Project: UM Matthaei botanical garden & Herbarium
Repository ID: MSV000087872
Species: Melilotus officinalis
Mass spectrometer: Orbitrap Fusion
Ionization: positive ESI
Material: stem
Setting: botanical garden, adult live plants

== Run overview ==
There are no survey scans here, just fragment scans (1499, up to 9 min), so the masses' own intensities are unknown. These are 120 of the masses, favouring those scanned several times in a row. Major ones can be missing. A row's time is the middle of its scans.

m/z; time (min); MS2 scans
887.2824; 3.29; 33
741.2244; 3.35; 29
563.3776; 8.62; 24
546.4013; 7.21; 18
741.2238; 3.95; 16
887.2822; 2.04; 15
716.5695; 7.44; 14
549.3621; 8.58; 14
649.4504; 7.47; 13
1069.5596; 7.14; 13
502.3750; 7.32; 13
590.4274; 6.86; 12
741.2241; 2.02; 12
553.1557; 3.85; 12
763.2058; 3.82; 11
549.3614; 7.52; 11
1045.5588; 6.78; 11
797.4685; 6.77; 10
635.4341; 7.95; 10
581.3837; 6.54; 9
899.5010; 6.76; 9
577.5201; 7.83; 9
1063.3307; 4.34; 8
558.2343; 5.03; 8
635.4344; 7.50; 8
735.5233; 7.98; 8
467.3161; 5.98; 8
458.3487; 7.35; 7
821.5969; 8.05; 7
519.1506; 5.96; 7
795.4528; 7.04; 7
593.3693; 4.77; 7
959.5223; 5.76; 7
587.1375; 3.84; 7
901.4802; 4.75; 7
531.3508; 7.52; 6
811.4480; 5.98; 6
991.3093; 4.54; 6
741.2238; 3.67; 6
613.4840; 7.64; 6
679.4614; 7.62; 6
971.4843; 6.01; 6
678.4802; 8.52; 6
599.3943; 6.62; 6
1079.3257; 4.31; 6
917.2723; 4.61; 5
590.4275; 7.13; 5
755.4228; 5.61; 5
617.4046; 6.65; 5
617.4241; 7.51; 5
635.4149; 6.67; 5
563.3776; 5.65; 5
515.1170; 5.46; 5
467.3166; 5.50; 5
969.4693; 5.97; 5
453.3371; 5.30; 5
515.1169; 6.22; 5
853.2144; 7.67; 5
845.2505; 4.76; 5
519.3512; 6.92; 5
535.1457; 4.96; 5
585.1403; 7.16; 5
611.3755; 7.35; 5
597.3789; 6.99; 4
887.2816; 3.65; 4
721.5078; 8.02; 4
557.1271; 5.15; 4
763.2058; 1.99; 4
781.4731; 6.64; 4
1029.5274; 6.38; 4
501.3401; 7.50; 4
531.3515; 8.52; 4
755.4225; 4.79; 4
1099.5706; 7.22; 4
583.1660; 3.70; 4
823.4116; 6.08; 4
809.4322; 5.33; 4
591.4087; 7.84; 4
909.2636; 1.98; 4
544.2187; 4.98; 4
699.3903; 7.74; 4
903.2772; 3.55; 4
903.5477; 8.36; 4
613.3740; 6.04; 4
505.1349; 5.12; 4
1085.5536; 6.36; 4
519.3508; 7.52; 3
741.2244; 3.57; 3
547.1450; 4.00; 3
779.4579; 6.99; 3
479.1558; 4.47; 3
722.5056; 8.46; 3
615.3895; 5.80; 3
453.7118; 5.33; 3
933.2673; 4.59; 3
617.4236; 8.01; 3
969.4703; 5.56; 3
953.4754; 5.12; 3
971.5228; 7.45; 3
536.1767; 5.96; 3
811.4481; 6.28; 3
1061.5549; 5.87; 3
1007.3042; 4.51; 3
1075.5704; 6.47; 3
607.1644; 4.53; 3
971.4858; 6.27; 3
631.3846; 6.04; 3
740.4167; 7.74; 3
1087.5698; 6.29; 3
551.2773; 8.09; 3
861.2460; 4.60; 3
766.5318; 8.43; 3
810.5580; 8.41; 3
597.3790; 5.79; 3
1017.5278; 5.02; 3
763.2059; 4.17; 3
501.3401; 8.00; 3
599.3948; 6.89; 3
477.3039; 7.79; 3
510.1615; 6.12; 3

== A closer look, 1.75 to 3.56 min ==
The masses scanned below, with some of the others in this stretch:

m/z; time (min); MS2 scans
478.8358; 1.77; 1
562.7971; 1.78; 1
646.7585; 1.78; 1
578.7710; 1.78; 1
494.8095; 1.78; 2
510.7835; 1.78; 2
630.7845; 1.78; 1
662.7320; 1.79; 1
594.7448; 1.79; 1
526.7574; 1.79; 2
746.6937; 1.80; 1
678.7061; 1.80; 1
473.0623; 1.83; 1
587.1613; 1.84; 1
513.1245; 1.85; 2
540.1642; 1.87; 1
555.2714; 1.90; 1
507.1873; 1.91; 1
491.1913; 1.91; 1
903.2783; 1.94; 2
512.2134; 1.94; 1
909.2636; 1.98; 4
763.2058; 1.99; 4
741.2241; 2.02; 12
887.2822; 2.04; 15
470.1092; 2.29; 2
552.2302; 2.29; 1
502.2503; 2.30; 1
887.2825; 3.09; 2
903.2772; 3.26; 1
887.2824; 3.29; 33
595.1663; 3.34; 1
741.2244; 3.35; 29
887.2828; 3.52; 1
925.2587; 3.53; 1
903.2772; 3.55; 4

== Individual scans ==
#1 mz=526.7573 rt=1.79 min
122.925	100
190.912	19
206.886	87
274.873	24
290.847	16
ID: Likely inorganic or metal-containing ion.

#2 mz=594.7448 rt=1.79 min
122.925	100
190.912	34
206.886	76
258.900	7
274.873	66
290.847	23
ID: Likely inorganic or metal-containing ion.

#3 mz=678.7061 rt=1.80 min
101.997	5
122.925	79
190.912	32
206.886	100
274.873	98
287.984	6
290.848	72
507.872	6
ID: Likely inorganic or metal-containing ion.

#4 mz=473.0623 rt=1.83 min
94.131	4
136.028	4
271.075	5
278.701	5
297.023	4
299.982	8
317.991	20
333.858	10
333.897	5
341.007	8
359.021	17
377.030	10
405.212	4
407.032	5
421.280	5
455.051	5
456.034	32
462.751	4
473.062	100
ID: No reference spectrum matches. Formula candidates: C19H18N2NaO9S+ 0.49; C16H19N4O9P2+ 0.27. Mass differences fit H2O to 455.051.

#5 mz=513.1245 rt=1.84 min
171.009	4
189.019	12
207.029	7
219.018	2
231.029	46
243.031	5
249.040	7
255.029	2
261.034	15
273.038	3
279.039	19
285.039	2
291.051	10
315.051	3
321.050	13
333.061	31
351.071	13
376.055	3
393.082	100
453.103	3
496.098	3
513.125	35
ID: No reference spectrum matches. Formula candidates: C23H21N4O10+ 0.22. Mass differences fit C6H10O5 to 351.071, C6H12O6 to 333.061, C12H20O10 to 189.019.

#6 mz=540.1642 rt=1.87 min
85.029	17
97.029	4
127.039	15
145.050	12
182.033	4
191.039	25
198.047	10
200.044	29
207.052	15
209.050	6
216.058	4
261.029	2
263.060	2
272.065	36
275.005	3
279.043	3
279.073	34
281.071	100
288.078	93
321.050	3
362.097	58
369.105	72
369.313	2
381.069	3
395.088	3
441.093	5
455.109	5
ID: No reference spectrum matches. No formula scored well. By mass alone: 127.039 C6H7O3+, 85.029 C4H5O2+.

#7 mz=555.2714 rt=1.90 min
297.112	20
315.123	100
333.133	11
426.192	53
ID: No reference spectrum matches. Formula candidates: C30H39N2O8+ 0.15.

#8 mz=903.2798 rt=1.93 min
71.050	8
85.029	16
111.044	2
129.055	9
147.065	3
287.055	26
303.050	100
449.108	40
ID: CC1OC(OCC2OC(Oc3c(-c4ccc(O)cc4)oc4cc(OC5OC(CO)C(O)C(O)C5OC5OC(C)C(O)C(O)C5O)cc(O)c4c3=O)C(O)C(O)C2O)C(O)C(O)C1O or a close isomer (C39H50O24, [M+H]+). Class: Flavonoids.

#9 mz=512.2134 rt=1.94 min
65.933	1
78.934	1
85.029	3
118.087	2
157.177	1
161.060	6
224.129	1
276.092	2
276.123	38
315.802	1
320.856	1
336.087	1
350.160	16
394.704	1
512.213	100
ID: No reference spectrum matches. Formula candidates: C24H34NO11+ 0.75. Mass differences fit C6H10O5 to 350.160. By mass alone: 118.087 C5H12NO2+, 85.029 C4H5O2+.

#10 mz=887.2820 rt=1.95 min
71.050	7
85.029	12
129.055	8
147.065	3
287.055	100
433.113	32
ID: Tentatively Astrasikokioside I, CC1OC(OCC2OC(Oc3c(-c4ccc(O)cc4)oc4cc(OC5OC(C)C(O)C(O)C5O)cc(O)c4c3=O)C(OC3OC(C)C(O)C(O)C3O)C(O)C2O)C(O)C(O)C1O or a related isomer (C39H50O23, [M+H]+). Class: Flavonoids.
Candidates for C39H50O23 [M+H]+, with the chance of each:
27% Astrasikokioside I, CC1OC(OCC2OC(Oc3c(-c4ccc(O)cc4)oc4cc(OC5OC(C)C(O)C(O)C5O)cc(O)c4c3=O)C(OC3OC(C)C(O)C(O)C3O)C(O)C2O)C(O)C(O)C1O
7% Kaempferol 3-isorhamninoside-7-rhamnoside, CC1OC(Oc2cc(O)c3c(=O)c(OC4OC(COC5OC(C)C(OC6OC(C)C(O)C(O)C6O)C(O)C5O)C(O)C(O)C4O)c(-c4ccc(O)cc4)oc3c2)C(O)C(O)C1O
4% CC1OC(Oc2cc(O)c3c(=O)c(OC4OC(COC5OC(C)C(O)C(O)C5OC5OC(C)C(O)C(O)C5O)C(O)C(O)C4O)c(-c4ccc(O)cc4)oc3c2)C(O)C(O)C1O
62% none of these

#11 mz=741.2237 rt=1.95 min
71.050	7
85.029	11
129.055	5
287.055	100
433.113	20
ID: C33H41O19+; most likely C33H40O19 as [M+H]+. No structure assigned. Class: Flavonoids.
Candidates for C33H40O19 [M+H]+, with the chance of each:
16% Kaempferol-3-Glucoside-2''-Rhamnoside-7-Rhamnoside, CC1OC(Oc2cc(O)c3c(=O)c(OC4OC(CO)C(O)C(O)C4OC4OC(C)C(O)C(O)C4O)c(-c4ccc(O)cc4)oc3c2)C(O)C(O)C1O
10% CC1OC(Oc2cc(O)c3c(=O)c(OC4OC(C)C(O)C(O)C4OC4OC(CO)C(O)C(O)C4O)c(-c4ccc(O)cc4)oc3c2)C(O)C(O)C1O
9% CC1OC(Oc2c(-c3ccc(O)cc3)oc3cc(OC4OC(CO)C(O)C(O)C4OC4OC(C)C(O)C(O)C4O)cc(O)c3c2=O)C(O)C(O)C1O
8% CC1OC(Oc2cc(O)c3c(=O)c(OC4OC(C)C(OC5OC(CO)C(O)C(O)C5O)C(O)C4O)c(-c4ccc(O)cc4)oc3c2)C(O)C(O)C1O
57% none of these

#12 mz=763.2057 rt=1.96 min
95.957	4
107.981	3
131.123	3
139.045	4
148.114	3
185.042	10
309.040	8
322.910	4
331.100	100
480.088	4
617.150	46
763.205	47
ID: Appears at about the same time as scan 11, and together they fit one molecule, C33H40O19, as [M+H]+ there and [M+Na]+ here. Tentatively CC1OC(Oc2c(-c3ccc(O)cc3)oc3cc(OC4OC(CO)C(O)C(O)C4OC4OC(C)C(O)C(O)C4O)cc(O)c3c2=O)C(O)C(O)C1O or a related isomer (C33H40O19, [M+Na]+). Class: Flavonoids.
Candidates for C33H40O19 [M+Na]+, with the chance of each:
16% CC1OC(Oc2c(-c3ccc(O)cc3)oc3cc(OC4OC(CO)C(O)C(O)C4OC4OC(C)C(O)C(O)C4O)cc(O)c3c2=O)C(O)C(O)C1O
16% Kaempferol-3-Glucoside-2''-Rhamnoside-7-Rhamnoside, CC1OC(Oc2cc(O)c3c(=O)c(OC4OC(CO)C(O)C(O)C4OC4OC(C)C(O)C(O)C4O)c(-c4ccc(O)cc4)oc3c2)C(O)C(O)C1O
16% Kaempferol-3-O-robinoside-7-O-rhamnoside, CC1OC(OCC2OC(Oc3c(-c4ccc(O)cc4)oc4cc(OC5OC(C)C(O)C(O)C5O)cc(O)c4c3=O)C(O)C(O)C2O)C(O)C(O)C1O
52% none of these

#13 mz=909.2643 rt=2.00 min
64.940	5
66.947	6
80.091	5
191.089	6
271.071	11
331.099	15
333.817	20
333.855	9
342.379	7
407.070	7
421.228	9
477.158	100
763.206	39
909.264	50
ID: Elutes with scan 10, and together they fit one molecule, C39H50O23, as [M+H]+ there and [M+Na]+ here. Tentatively Astrasikokioside I, CC1OC(OCC2OC(Oc3c(-c4ccc(O)cc4)oc4cc(OC5OC(C)C(O)C(O)C5O)cc(O)c4c3=O)C(OC3OC(C)C(O)C(O)C3O)C(O)C2O)C(O)C(O)C1O or a related isomer (C39H50O23, [M+Na]+). Class: Flavonoids. Another ion of the same compound would help confirm this.

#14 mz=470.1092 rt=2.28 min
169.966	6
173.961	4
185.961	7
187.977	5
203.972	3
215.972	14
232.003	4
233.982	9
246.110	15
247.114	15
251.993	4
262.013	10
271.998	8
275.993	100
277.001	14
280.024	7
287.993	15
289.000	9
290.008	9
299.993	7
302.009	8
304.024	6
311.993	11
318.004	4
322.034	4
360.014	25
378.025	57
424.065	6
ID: Likely iron adduct ion: FeC16H30O12+.

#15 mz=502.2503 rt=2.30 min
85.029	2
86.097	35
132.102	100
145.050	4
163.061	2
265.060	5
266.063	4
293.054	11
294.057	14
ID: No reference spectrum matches. No formula scored well. By mass alone: 132.102 C6H14NO2+, 86.097 C5H12N+.

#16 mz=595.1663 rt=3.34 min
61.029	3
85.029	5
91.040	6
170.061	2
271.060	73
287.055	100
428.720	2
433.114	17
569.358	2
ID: Ion formula C27H31O15+; adduct and structure open. Class: Flavonoids.

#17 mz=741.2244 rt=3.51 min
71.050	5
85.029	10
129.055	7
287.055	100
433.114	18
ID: C33H41O19+; most likely C33H40O19 as [M+H]+. No structure assigned. Class: Flavonoids.
Candidates for C33H40O19 [M+H]+, with the chance of each:
16% Kaempferol-3-Glucoside-2''-Rhamnoside-7-Rhamnoside, CC1OC(Oc2cc(O)c3c(=O)c(OC4OC(CO)C(O)C(O)C4OC4OC(C)C(O)C(O)C4O)c(-c4ccc(O)cc4)oc3c2)C(O)C(O)C1O
10% CC1OC(Oc2cc(O)c3c(=O)c(OC4OC(C)C(O)C(O)C4OC4OC(CO)C(O)C(O)C4O)c(-c4ccc(O)cc4)oc3c2)C(O)C(O)C1O
9% CC1OC(Oc2c(-c3ccc(O)cc3)oc3cc(OC4OC(CO)C(O)C(O)C4OC4OC(C)C(O)C(O)C4O)cc(O)c3c2=O)C(O)C(O)C1O
8% CC1OC(Oc2cc(O)c3c(=O)c(OC4OC(C)C(OC5OC(CO)C(O)C(O)C5O)C(O)C4O)c(-c4ccc(O)cc4)oc3c2)C(O)C(O)C1O
57% none of these

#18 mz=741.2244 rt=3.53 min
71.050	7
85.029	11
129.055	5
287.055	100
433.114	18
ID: C33H41O19+; most likely C33H40O19 as [M+H]+. No structure assigned. Class: Flavonoids.
Candidates for C33H40O19 [M+H]+, with the chance of each:
16% Kaempferol-3-Glucoside-2''-Rhamnoside-7-Rhamnoside, CC1OC(Oc2cc(O)c3c(=O)c(OC4OC(CO)C(O)C(O)C4OC4OC(C)C(O)C(O)C4O)c(-c4ccc(O)cc4)oc3c2)C(O)C(O)C1O
10% CC1OC(Oc2cc(O)c3c(=O)c(OC4OC(C)C(O)C(O)C4OC4OC(CO)C(O)C(O)C4O)c(-c4ccc(O)cc4)oc3c2)C(O)C(O)C1O
9% CC1OC(Oc2c(-c3ccc(O)cc3)oc3cc(OC4OC(CO)C(O)C(O)C4OC4OC(C)C(O)C(O)C4O)cc(O)c3c2=O)C(O)C(O)C1O
8% CC1OC(Oc2cc(O)c3c(=O)c(OC4OC(C)C(OC5OC(CO)C(O)C(O)C5O)C(O)C4O)c(-c4ccc(O)cc4)oc3c2)C(O)C(O)C1O
57% none of these

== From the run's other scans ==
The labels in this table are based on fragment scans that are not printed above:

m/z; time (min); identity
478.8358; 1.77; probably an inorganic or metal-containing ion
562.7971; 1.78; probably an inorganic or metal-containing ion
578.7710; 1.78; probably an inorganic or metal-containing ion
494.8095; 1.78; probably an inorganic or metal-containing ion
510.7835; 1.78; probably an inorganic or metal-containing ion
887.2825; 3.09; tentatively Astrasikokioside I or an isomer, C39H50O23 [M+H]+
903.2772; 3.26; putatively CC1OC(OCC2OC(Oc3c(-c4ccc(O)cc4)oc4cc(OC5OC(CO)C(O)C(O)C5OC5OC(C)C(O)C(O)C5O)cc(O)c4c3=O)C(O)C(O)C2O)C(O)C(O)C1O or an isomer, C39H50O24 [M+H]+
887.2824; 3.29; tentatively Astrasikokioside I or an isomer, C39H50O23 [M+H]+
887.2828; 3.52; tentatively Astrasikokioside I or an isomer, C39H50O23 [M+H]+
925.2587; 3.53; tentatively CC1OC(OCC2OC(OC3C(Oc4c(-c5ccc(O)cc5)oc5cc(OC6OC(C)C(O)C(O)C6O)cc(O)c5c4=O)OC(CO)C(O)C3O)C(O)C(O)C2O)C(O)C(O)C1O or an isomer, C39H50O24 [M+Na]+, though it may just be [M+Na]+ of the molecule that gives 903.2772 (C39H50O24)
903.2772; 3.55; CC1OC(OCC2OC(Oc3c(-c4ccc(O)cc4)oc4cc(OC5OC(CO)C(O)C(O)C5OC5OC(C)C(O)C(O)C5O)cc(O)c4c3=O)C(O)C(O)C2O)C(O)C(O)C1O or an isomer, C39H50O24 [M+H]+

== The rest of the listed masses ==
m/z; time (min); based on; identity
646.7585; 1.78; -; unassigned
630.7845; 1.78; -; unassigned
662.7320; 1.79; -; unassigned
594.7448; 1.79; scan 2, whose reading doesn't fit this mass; unassigned
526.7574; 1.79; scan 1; probably an inorganic or metal-containing ion
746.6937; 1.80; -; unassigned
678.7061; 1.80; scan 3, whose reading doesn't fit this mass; unassigned
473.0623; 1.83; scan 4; unassigned
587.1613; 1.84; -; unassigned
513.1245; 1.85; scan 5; unassigned
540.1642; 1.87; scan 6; unassigned
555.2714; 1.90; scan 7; unassigned
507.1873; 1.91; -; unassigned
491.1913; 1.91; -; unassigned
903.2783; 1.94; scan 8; CC1OC(OCC2OC(Oc3c(-c4ccc(O)cc4)oc4cc(OC5OC(CO)C(O)C(O)C5OC5OC(C)C(O)C(O)C5O)cc(O)c4c3=O)C(O)C(O)C2O)C(O)C(O)C1O or an isomer, C39H50O24 [M+H]+
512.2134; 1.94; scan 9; unassigned
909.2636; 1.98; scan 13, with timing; probably [M+Na]+ of the molecule that gives 887.2822 (tentatively Astrasikokioside I or an isomer)
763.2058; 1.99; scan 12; tentatively CC1OC(Oc2c(-c3ccc(O)cc3)oc3cc(OC4OC(CO)C(O)C(O)C4OC4OC(C)C(O)C(O)C4O)cc(O)c3c2=O)C(O)C(O)C1O or an isomer, C33H40O19 [M+Na]+
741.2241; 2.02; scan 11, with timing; probably [M+H]+ of the molecule that gives 763.2058 (C33H40O19)
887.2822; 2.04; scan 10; tentatively Astrasikokioside I or an isomer, C39H50O23 [M+H]+
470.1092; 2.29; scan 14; probably an iron adduct ion
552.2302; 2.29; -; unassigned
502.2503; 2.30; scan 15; unassigned
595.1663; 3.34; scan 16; C27H31O15+
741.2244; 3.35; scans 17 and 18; probably C33H40O19 [M+H]+

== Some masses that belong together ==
- At 1.99 min, 2 masses probably come from one molecule, tentatively CC1OC(Oc2c(-c3ccc(O)cc3)oc3cc(OC4OC(CO)C(O)C(O)C4OC4OC(C)C(O)C(O)C4O)cc(O)c3c2=O)C(O)C(O)C1O or an isomer (C33H40O19): 763.2058 [M+Na]+ and 741.2241 [M+H]+.
- At 2.04 min, 2 masses probably come from one molecule, tentatively Astrasikokioside I or an isomer (C39H50O23): 887.2822 [M+H]+ and 909.2636 [M+Na]+.